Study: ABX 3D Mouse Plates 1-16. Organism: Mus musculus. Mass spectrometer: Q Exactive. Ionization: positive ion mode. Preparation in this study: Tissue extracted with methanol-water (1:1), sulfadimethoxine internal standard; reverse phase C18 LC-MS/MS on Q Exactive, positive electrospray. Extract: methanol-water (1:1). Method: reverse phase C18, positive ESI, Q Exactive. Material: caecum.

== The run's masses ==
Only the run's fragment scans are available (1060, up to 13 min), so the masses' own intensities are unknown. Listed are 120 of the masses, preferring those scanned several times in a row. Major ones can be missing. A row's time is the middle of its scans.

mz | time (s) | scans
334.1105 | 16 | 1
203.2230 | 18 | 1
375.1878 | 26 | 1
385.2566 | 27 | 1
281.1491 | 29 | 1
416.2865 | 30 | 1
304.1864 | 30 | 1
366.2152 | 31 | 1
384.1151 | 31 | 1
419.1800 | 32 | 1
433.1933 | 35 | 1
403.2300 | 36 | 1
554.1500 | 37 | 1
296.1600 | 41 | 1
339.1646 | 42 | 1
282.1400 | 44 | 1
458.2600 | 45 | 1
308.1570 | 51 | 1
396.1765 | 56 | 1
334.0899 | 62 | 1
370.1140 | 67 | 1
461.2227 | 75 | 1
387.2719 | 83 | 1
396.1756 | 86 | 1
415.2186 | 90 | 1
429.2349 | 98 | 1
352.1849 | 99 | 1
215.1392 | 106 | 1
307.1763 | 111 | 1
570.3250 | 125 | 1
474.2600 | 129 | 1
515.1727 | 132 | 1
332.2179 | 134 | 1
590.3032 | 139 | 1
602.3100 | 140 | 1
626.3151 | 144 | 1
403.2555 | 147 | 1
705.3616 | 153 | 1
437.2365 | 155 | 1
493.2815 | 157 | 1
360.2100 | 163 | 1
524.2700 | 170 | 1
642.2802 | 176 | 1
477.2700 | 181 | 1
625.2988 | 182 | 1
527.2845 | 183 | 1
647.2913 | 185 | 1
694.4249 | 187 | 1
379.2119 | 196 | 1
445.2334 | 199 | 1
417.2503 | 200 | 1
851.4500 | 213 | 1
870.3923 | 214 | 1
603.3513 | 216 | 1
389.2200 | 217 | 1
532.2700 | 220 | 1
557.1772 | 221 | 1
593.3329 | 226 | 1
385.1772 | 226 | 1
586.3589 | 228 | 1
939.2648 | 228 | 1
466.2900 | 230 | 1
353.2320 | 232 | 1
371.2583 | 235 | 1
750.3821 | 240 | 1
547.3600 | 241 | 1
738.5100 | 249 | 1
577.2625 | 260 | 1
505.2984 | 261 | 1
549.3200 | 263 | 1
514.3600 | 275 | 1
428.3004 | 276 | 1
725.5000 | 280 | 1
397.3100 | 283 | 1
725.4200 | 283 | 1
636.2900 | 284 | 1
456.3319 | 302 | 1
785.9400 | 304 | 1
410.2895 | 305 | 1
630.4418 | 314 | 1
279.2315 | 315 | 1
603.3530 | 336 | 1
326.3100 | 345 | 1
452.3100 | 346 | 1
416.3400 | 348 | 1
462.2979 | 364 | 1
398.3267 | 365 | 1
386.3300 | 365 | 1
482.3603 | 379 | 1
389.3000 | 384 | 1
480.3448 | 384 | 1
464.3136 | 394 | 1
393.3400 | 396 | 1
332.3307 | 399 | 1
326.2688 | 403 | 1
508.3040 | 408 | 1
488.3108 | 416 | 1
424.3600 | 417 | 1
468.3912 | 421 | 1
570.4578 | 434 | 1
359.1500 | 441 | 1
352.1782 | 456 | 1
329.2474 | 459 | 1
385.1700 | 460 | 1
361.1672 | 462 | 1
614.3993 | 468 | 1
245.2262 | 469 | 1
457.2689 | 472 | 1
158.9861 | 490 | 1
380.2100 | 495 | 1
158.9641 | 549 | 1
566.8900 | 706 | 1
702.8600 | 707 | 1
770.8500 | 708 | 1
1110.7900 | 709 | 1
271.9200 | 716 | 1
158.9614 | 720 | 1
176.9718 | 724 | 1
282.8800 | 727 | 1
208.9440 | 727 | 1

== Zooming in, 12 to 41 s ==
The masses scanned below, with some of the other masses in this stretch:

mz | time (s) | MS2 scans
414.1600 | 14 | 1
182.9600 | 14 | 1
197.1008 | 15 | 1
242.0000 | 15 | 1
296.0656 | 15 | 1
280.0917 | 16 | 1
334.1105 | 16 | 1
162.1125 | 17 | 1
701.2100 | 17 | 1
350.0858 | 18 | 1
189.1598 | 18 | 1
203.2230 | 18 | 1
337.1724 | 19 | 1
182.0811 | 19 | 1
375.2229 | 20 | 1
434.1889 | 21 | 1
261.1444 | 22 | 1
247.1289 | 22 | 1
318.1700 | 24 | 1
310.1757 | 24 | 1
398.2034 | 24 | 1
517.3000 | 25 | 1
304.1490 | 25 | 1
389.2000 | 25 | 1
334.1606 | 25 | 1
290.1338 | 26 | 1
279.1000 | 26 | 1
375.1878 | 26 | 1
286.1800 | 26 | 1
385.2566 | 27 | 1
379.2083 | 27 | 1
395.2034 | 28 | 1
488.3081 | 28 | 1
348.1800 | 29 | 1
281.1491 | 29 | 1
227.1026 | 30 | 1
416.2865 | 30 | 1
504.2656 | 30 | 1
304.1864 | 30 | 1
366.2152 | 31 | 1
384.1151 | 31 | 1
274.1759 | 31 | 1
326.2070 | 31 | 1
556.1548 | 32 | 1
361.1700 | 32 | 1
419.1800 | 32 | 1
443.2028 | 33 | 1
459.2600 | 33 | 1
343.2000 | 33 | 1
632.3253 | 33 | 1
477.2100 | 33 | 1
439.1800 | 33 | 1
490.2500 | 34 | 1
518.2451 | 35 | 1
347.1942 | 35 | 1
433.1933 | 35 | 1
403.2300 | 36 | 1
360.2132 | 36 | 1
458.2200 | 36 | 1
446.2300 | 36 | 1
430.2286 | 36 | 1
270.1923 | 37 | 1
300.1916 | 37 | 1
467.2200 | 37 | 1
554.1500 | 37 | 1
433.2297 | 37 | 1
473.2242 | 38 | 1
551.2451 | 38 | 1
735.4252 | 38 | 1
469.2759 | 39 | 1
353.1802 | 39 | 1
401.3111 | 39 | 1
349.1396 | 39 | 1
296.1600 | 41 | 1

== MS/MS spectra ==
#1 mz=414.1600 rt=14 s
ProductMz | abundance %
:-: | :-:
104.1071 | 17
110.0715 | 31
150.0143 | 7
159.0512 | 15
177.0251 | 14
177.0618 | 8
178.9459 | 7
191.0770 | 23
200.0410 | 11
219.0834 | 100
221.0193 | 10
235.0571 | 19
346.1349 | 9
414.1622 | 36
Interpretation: Low-mass fragments fit 110.0715 C5H8N3+, 104.1071 C5H14NO+. Often a marker: 110.0715 (histidine immonium), 104.1071 (choline); isomers are possible. Formula: undetermined. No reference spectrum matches.

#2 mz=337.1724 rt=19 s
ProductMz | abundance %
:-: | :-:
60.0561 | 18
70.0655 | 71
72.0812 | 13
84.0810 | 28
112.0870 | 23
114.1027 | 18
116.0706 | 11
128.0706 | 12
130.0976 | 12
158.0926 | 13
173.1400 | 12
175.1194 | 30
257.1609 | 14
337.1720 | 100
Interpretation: C12H25N4O7+; most likely C12H24N4O7 as [M+H]+. No structure assigned.
Possible structures for C12H24N4O7 [M+H]+ (probability):
N2-Fructopyranosylarginine, N=C(N)NCCCC(NCC1(O)OCC(O)C(O)C1O)C(=O)O, p=0.22
NC(N)=NCCCC(NCC(=O)C(O)C(O)C(O)CO)C(=O)O, p=0.09
NC(N)=NCCCC(NC1C(O)OC(CO)C(O)C1O)C(=O)O, p=0.05
something else, p=0.64

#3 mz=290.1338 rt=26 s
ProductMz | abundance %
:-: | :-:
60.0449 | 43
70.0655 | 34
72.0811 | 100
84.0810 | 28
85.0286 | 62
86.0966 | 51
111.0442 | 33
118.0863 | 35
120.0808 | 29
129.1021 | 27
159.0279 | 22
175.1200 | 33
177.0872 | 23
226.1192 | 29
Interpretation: C11H20N3O6+; most likely C11H19N3O6 as [M+H]+. No structure assigned.
Possible structures for C11H19N3O6 [M+H]+ (probability):
Asp-Gly-Val, CC(C)C(NC(=O)CNC(=O)C(N)CC(=O)O)C(=O)O, p=0.08
CC(C)C(NC(=O)CNC(=O)CC(N)C(=O)O)C(=O)O (in silico), p=0.03
something else, p=0.89

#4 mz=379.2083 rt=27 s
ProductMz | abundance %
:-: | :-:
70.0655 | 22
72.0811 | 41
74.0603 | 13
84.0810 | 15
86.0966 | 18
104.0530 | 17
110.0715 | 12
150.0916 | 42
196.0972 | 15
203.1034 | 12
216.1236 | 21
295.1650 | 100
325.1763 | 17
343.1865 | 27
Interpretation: Fragment formulas: 295.1650 C15H23N2O4+, 150.0916 C9H12NO+. C16H31N2O8+; most likely C16H30N2O8 as [M+H]+. No structure assigned. Likely class: Carboxylic acids and derivatives.
Possible structures for C16H30N2O8 [M+H]+ (probability):
CC(C)C(NC(=O)C(NCC(=O)C(O)C(O)C(O)CO)C(C)C)C(=O)O (in silico), p=0.12
CC(C)C(NC(=O)C(NCC1(O)OC(CO)C(O)C1O)C(C)C)C(=O)O (in silico), p=0.04
something else, p=0.84

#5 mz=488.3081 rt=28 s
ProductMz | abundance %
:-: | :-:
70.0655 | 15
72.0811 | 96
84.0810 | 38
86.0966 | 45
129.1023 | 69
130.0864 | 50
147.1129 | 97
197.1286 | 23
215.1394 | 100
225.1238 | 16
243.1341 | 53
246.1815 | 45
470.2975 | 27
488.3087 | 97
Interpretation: Precursor loses H2O to 470.2975. C22H42N5O7+; most likely C22H41N5O7 as [M+H]+. No structure assigned. Likely class: Polypeptides.
Possible structures for C22H41N5O7 [M+H]+ (probability):
CC(C)CC(NC(=O)C(N)CCC(=O)O)C(=O)NC(C(=O)NC(CCCCN)C(=O)O)C(C)C (in silico), p=0.05
CCC(C)C(NC(=O)C(N)CCC(=O)O)C(=O)NC(C(=O)NC(CCCCN)C(=O)O)C(C)C (in silico), p=0.03
CC(C)CC(N)C(=O)NC(CCC(=O)O)C(=O)NC(C(=O)NC(CCCCN)C(=O)O)C(C)C (in silico), p=0.03
something else, p=0.89

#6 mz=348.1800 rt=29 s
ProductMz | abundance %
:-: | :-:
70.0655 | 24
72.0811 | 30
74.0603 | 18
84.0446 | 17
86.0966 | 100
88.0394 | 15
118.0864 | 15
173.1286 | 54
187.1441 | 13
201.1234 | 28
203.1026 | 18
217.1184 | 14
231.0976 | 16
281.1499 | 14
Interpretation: Low-mass fragments fit 173.1286 C8H17N2O2+, 86.0966 C5H12N+, 74.0603 C3H8NO+, 72.0811 C4H10N+, 70.0655 C4H8N+. Often a marker: 86.0966 (leucine or isoleucine immonium), 70.0655 (proline immonium); isomers are possible. Formula: undetermined. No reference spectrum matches.

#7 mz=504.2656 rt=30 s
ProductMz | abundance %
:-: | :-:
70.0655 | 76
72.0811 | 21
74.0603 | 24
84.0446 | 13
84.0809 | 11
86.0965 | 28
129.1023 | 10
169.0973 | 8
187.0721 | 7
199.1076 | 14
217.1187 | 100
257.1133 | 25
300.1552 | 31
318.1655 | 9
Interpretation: Assigned product ions: 300.1552 C13H22N3O5+, 217.1187 C9H17N2O4+, 70.0655 C4H8N+. C21H38N5O9+; most likely C21H37N5O9 as [M+H]+. No structure assigned. Likely class: Polypeptides.
Possible structures for C21H37N5O9 [M+H]+ (probability):
CC(C)C(N)C(=O)NC(CO)C(=O)NC(C(=O)N1CCCC1C(=O)NC(C(=O)O)C(C)O)C(C)O (in silico), p=0.11
something else, p=0.89

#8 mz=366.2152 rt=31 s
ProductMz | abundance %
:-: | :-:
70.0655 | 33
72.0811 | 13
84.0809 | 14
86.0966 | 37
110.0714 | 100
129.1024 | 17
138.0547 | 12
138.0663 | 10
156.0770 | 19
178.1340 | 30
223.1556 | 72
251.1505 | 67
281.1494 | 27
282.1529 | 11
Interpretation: Fragments: 251.1505 C12H19N4O2+, 223.1556 C11H19N4O+, 110.0714 C5H8N3+. [M+H]+ of C17H27N5O4; a weak lead is CC(C)CC(N)C(=O)NC(Cc1cnc[nH]1)C(=O)N1CCCC1C(=O)O or something close to it.
Possible structures for C17H27N5O4 [M+H]+ (probability):
CC(C)CC(N)C(=O)NC(Cc1cnc[nH]1)C(=O)N1CCCC1C(=O)O, p=0.04
CC(C)CC(NC(=O)C(N)Cc1cnc[nH]1)C(=O)N1CCCC1C(=O)O, p=0.04
CCC(C)C(NC(=O)C(N)Cc1cnc[nH]1)C(=O)N1CCCC1C(=O)O, p=0.04
something else, p=0.88

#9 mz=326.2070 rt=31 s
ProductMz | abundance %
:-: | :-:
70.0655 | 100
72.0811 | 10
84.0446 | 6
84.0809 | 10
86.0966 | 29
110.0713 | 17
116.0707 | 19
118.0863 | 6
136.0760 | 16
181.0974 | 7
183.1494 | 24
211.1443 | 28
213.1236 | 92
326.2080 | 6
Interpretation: Fragment formulas: 213.1236 C10H17N2O3+, 86.0966 C5H12N+, 70.0655 C4H8N+. [M+H]+ of C16H27N3O4; a weak lead is Ile-Pro-Pro, CCC(C)C(N)C(=O)N1CCCC1C(=O)N1CCCC1C(=O)O or something close to it. Likely class: Polypeptides.

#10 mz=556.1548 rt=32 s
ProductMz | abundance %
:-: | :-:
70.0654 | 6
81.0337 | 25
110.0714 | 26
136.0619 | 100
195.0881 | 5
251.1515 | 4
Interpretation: Peaks explained: 195.0881 C8H11N4O2+, 136.0619 C5H6N5+, 110.0714 C5H8N3+, 81.0337 C5H5O+, 70.0654 C4H8N+. Composition C20H27N7O10P+; not identified further.

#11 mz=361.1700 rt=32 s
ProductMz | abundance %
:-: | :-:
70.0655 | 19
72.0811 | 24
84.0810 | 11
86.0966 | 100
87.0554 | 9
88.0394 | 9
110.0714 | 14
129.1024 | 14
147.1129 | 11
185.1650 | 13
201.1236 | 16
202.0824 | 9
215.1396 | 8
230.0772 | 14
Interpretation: C14H25N4O7+; most likely C14H24N4O7 as [M+H]+. No structure assigned. This scan alone may not settle the call.

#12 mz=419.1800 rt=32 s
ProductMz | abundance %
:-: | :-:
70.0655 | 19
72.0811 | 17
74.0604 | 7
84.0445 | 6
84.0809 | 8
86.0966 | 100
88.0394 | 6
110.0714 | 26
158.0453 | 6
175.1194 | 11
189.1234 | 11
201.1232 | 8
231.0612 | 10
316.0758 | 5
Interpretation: Low-mass fragments fit 110.0714 C5H8N3+, 86.0966 C5H12N+, 84.0809 C5H10N+, 72.0811 C4H10N+, 70.0655 C4H8N+. Often a marker: 110.0714 (histidine immonium), 86.0966 (leucine or isoleucine immonium), 70.0655 (proline immonium); isomers are possible. Ranked ion formulas (unconfirmed): C15H28N6O6P+ 0.28. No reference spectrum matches.

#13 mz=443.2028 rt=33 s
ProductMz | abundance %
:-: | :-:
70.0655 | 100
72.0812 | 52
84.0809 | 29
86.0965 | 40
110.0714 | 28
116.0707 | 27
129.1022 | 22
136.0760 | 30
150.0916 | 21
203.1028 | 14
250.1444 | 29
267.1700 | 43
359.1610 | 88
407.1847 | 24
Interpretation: Precursor loses C6H8O6 to 267.1700. C20H31N2O9+; most likely C20H30N2O9 as [M+H]+. No structure assigned. This scan alone may not settle the call.

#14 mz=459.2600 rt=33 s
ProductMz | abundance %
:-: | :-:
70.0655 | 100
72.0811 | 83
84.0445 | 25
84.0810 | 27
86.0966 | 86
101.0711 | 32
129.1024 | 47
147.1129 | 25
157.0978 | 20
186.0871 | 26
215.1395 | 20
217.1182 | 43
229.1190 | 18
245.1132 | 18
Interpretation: Ion formula probably C24H35N4O5+. The call may need more than this one scan.
Possible structures for C24H34N4O5 [M+H]+ (probability):
CC(C)C(N)C(=O)N1CCCC1C(=O)N1CCCC1C(=O)NC(Cc1ccccc1)C(=O)O (in silico), p=0.16
something else, p=0.84

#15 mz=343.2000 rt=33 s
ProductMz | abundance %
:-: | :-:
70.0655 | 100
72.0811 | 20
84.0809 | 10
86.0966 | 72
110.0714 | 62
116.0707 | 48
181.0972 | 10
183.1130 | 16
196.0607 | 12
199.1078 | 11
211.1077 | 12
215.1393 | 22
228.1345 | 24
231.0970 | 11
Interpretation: Low-mass fragments fit 116.0707 C5H10NO2+, 110.0714 C5H8N3+, 86.0966 C5H12N+, 72.0811 C4H10N+, 70.0655 C4H8N+. Often a marker: 110.0714 (histidine immonium), 86.0966 (leucine or isoleucine immonium), 70.0655 (proline immonium); isomers are possible. Formula: undetermined. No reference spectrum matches.

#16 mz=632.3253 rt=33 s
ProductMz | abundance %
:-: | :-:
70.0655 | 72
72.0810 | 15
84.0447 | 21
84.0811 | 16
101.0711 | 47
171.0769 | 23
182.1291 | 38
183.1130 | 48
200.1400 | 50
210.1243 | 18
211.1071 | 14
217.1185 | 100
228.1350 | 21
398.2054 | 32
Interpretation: Assigned product ions: 217.1185 C9H17N2O4+, 200.1400 C9H18N3O2+, 183.1130 C9H15N2O2+, 70.0655 C4H8N+. C26H46N7O11+; most likely C26H45N7O11 as [M+H]+. No structure assigned.
Possible structures for C26H45N7O11 [M+H]+ (probability):
CC(C)C(NC(=O)C(N)CCC(N)=O)C(=O)NC(CO)C(=O)NC(C(=O)N1CCCC1C(=O)NC(C(=O)O)C(C)O)C(C)O (in silico), p=0.15
something else, p=0.85

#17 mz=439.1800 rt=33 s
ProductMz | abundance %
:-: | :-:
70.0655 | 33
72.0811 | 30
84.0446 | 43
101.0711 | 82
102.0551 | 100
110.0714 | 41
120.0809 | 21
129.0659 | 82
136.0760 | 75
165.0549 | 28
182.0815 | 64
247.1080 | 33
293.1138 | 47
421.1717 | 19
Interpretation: [M+H]+ of C19H26N4O8; a weak lead is Glu-Gln-Tyr, NC(=O)CCC(NC(=O)C(N)CCC(=O)O)C(=O)NC(Cc1ccc(O)cc1)C(=O)O or something close to it.

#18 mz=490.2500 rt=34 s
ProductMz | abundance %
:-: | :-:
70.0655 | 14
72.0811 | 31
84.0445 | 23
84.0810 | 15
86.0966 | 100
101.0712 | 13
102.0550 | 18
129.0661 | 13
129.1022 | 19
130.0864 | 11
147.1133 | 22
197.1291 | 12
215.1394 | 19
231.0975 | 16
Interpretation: Ion formula probably C20H36N5O9+. This scan alone may not settle the call.

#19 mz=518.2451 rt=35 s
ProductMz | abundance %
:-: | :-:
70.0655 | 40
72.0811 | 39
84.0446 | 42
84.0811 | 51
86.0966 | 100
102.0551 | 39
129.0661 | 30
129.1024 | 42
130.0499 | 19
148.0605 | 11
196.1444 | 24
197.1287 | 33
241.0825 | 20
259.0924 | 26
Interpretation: Fragment formulas: 129.1024 C6H13N2O+, 86.0966 C5H12N+, 84.0811 C5H10N+, 84.0446 C4H6NO+. Ion formula probably C21H36N5O10+.

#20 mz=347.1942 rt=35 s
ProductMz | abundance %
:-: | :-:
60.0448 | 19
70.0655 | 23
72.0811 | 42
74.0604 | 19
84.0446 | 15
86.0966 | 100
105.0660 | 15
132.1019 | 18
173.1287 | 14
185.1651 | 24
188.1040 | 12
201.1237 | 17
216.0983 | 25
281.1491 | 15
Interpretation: Fragment formulas: 216.0983 C8H14N3O4+, 185.1651 C10H21N2O+, 86.0966 C5H12N+, 72.0811 C4H10N+. [M+H]+ of C14H26N4O6; a weak lead is Ser-Gln-Ile, CCC(C)C(NC(=O)C(CCC(N)=O)NC(=O)C(N)CO)C(=O)O or something close to it. Likely class: Carboxylic acids and derivatives.
Possible structures for C14H26N4O6 [M+H]+ (probability):
Ser-Gln-Ile, CCC(C)C(NC(=O)C(CCC(N)=O)NC(=O)C(N)CO)C(=O)O, p=0.12
Gln-Ser-Ile, CCC(C)C(NC(=O)C(CO)NC(=O)C(N)CCC(N)=O)C(=O)O, p=0.05
Ser-Gln-Leu, CC(C)CC(NC(=O)C(CCC(N)=O)NC(=O)C(N)CO)C(=O)O, p=0.04
Gln-Ser-Leu, CC(C)CC(NC(=O)C(CO)NC(=O)C(N)CCC(N)=O)C(=O)O, p=0.03
something else, p=0.76

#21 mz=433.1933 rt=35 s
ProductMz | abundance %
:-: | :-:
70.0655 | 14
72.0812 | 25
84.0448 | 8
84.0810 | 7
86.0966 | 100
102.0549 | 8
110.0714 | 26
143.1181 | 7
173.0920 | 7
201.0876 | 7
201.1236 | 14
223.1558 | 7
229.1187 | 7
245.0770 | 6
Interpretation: C17H29N4O9+; most likely C17H28N4O9 as [M+H]+. No structure assigned. Likely class: Polypeptides.

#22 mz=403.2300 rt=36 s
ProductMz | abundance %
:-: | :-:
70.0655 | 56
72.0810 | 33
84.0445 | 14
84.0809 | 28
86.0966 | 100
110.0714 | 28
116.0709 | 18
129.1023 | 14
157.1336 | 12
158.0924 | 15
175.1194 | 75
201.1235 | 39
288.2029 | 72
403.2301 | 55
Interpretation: C16H31N6O6+; most likely C16H30N6O6 as [M+H]+. No structure assigned. Likely class: Polypeptides.

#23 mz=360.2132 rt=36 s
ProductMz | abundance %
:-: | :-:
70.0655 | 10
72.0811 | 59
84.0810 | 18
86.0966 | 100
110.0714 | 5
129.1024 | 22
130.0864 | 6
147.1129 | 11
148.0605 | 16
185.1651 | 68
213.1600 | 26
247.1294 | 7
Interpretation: C16H30N3O6+; most likely C16H29N3O6 as [M+H]+. No structure assigned.
Possible structures for C16H29N3O6 [M+H]+ (probability):
Val-Ile-Glu, CCC(C)C(NC(=O)C(N)C(C)C)C(=O)NC(CCC(=O)O)C(=O)O, p=0.06
Leu-Val-Glu, CC(C)CC(N)C(=O)NC(C(=O)NC(CCC(=O)O)C(=O)O)C(C)C, p=0.04
Ile-Val-Glu, CCC(C)C(N)C(=O)NC(C(=O)NC(CCC(=O)O)C(=O)O)C(C)C, p=0.04
something else, p=0.86

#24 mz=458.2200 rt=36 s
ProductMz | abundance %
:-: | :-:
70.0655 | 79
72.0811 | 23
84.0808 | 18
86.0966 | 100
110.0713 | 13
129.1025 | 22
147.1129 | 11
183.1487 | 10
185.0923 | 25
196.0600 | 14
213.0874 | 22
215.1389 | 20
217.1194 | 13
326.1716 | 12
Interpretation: Low-mass fragments fit 129.1025 C6H13N2O+, 86.0966 C5H12N+, 84.0808 C5H10N+, 72.0811 C4H10N+, 70.0655 C4H8N+. Often a marker: 86.0966 (leucine or isoleucine immonium), 84.0808 (lysine or pipecolate immonium), 70.0655 (proline immonium); isomers are possible. Formula: undetermined. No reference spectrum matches.

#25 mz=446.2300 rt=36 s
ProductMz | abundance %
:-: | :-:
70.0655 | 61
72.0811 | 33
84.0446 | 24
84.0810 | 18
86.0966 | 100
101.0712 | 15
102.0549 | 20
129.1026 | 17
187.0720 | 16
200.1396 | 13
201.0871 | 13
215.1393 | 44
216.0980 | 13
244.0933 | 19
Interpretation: Low-mass fragments fit 102.0549 C4H8NO2+, 86.0966 C5H12N+, 84.0446 C4H6NO+, 72.0811 C4H10N+, 70.0655 C4H8N+. Often a marker: 86.0966 (leucine or isoleucine immonium), 84.0446 (glutamate or glutamine fragment), 70.0655 (proline immonium); isomers are possible. Formula: undetermined. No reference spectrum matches.

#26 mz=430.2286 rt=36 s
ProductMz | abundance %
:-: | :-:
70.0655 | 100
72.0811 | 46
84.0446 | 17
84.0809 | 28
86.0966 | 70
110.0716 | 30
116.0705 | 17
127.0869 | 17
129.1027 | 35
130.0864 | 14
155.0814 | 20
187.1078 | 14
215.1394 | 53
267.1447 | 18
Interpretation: Fragments: 215.1394 C10H19N2O3+, 86.0966 C5H12N+, 72.0811 C4H10N+, 70.0655 C4H8N+. Ion formula probably C18H32N5O7+.

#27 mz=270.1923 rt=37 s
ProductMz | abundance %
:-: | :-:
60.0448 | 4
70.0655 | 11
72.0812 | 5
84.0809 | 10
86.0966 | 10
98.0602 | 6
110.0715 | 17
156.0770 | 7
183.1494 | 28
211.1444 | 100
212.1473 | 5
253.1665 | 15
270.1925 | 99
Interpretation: Precursor loses NH3 to 253.1665. [M+H]+ of C12H23N5O2; a weak lead is cyclo(L-Leu-Arg), CC(C)CC1NC(=O)C(CCCNC(=N)N)NC1=O or something close to it.
Possible structures for C12H23N5O2 [M+H]+ (probability):
cyclo(L-Leu-Arg), CC(C)CC1NC(=O)C(CCCNC(=N)N)NC1=O, p=0.44
CCC(C)C1NC(=O)C(CCCNC(=N)N)NC1=O (in silico), p=0.07
something else, p=0.49

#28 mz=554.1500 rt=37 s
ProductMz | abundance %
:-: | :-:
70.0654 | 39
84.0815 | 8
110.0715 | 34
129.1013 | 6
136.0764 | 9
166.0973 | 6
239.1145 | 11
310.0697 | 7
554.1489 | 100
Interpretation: Low-mass fragments fit 166.0973 C8H12N3O+, 136.0764 C8H10NO+, 110.0715 C5H8N3+, 70.0654 C4H8N+. Often a marker: 136.0764 (tyrosine immonium), 110.0715 (histidine immonium), 70.0654 (proline immonium); isomers are possible. Formula: undetermined. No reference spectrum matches.

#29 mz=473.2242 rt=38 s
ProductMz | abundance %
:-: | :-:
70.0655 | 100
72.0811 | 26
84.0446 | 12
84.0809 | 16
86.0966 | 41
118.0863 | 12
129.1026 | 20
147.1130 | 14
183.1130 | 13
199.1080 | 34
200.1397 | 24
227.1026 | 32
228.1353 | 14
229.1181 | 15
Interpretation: Fragments: 227.1026 C10H15N2O4+, 199.1080 C9H15N2O3+, 86.0966 C5H12N+, 70.0655 C4H8N+. C20H33N4O9+; most likely C20H32N4O9 as [M+H]+. No structure assigned.
Possible structures for C20H32N4O9 [M+H]+ (probability):
CC(C)C(NC(=O)C(CCC(=O)O)NC(=O)C(CCC(=O)O)NC(=O)C1CCCN1)C(=O)O (in silico), p=0.12
something else, p=0.88

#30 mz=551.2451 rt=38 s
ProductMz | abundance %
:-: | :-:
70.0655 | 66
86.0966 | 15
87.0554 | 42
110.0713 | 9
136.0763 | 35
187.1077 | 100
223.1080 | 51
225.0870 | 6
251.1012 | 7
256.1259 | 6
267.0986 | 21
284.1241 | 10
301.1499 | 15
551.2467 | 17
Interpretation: C24H35N6O9+; most likely C24H34N6O9 as [M+H]+. No structure assigned. Likely class: Polypeptides.
Possible structures for C24H34N6O9 [M+H]+ (probability):
CC(NC(=O)C1CCCN1C(=O)C(CC(N)=O)NC(=O)C(Cc1ccc(O)cc1)NC(=O)C(N)CO)C(=O)O (in silico), p=0.21
something else, p=0.79

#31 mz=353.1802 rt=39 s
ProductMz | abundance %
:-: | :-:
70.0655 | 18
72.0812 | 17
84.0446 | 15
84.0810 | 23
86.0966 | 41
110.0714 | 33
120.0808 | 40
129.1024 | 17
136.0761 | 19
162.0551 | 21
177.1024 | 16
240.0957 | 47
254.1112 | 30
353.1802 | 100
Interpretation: Low-mass fragments fit 136.0761 C8H10NO+, 120.0808 C8H10N+, 110.0714 C5H8N3+, 86.0966 C5H12N+, 84.0810 C5H10N+. Often a marker: 136.0761 (tyrosine immonium), 120.0808 (phenylalanine immonium), 110.0714 (histidine immonium); isomers are possible. Formula: undetermined. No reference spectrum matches.

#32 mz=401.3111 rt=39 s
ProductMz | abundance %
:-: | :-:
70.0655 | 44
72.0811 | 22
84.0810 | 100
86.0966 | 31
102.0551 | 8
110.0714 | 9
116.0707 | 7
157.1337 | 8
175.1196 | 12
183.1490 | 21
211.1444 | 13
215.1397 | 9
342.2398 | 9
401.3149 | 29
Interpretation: Assigned ions: 86.0966 C5H12N+, 84.0810 C5H10N+, 72.0811 C4H10N+, 70.0655 C4H8N+. Ion formula probably C20H41N4O4+.

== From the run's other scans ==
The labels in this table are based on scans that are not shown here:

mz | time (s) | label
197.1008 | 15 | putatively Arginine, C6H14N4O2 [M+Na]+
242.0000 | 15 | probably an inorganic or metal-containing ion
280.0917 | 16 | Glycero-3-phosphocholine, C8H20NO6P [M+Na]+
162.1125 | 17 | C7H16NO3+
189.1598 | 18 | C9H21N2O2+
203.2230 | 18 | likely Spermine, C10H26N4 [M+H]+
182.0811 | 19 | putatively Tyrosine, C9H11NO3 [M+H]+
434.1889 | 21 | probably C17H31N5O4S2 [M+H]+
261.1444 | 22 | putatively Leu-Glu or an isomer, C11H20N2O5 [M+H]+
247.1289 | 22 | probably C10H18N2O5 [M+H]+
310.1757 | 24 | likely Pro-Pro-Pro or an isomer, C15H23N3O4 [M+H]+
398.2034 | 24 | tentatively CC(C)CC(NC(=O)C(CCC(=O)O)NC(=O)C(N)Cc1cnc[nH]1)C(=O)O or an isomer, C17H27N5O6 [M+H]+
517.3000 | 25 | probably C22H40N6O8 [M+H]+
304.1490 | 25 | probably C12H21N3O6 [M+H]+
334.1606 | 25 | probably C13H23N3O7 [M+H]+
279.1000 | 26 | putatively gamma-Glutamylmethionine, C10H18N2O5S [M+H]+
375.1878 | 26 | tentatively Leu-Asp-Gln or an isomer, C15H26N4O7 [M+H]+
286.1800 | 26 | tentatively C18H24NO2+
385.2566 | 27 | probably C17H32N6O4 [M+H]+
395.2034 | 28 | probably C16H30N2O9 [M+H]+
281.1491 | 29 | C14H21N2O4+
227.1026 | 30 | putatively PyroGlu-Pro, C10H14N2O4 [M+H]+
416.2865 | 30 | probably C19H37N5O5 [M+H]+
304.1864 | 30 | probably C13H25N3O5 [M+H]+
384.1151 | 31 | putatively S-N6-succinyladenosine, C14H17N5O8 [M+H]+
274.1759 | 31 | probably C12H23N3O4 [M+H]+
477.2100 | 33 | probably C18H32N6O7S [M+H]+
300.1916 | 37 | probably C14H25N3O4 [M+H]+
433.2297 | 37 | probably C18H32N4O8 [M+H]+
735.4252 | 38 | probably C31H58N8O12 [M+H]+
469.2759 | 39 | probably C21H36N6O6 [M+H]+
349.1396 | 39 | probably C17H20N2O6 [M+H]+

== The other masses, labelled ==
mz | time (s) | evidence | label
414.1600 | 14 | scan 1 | not assigned
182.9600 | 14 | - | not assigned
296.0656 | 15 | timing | probably [M+K]+ of the molecule that gives 280.0917 (Glycero-3-phosphocholine)
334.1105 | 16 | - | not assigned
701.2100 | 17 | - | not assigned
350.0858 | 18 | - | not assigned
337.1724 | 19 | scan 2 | probably C12H24N4O7 [M+H]+
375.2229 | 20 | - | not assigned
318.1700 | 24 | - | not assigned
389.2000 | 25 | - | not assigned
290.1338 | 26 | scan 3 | probably C11H19N3O6 [M+H]+
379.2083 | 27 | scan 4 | probably C16H30N2O8 [M+H]+
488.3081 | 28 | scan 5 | probably C22H41N5O7 [M+H]+
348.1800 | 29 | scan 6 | not assigned
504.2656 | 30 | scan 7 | probably C21H37N5O9 [M+H]+
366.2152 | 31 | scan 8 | tentatively CC(C)CC(N)C(=O)NC(Cc1cnc[nH]1)C(=O)N1CCCC1C(=O)O or an isomer, C17H27N5O4 [M+H]+
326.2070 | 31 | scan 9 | tentatively Ile-Pro-Pro or an isomer, C16H27N3O4 [M+H]+
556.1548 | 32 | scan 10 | C20H27N7O10P+
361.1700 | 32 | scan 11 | probably C14H24N4O7 [M+H]+
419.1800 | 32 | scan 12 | not assigned
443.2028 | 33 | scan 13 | probably C20H30N2O9 [M+H]+
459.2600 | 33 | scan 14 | tentatively C24H35N4O5+
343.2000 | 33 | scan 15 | not assigned
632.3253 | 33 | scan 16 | probably C26H45N7O11 [M+H]+
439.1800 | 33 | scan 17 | tentatively Glu-Gln-Tyr or an isomer, C19H26N4O8 [M+H]+
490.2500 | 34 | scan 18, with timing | probably [M+NH4]+ of the molecule that gives 473.2242 (C20H32N4O9)
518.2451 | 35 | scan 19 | tentatively C21H36N5O10+
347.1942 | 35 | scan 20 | tentatively Ser-Gln-Ile or an isomer, C14H26N4O6 [M+H]+
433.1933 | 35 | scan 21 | probably C17H28N4O9 [M+H]+
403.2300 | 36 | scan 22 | probably C16H30N6O6 [M+H]+
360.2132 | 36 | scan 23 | probably C16H29N3O6 [M+H]+
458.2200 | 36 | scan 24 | not assigned
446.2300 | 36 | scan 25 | not assigned
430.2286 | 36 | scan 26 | tentatively C18H32N5O7+
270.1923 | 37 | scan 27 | tentatively cyclo(L-Leu-Arg) or an isomer, C12H23N5O2 [M+H]+
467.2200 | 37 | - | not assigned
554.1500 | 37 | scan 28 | not assigned
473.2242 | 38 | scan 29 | probably C20H32N4O9 [M+H]+
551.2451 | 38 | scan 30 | probably C24H34N6O9 [M+H]+
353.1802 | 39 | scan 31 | not assigned
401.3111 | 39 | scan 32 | tentatively C20H41N4O4+
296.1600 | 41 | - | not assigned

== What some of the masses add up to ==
- At 16 s, 2 masses probably come from one molecule, Glycero-3-phosphocholine (C8H20NO6P): 280.0917 [M+Na]+ and 296.0656 [M+K]+.
- At 38 s, 2 masses probably come from one molecule, C20H32N4O9: 473.2242 [M+H]+ and 490.2500 [M+NH4]+.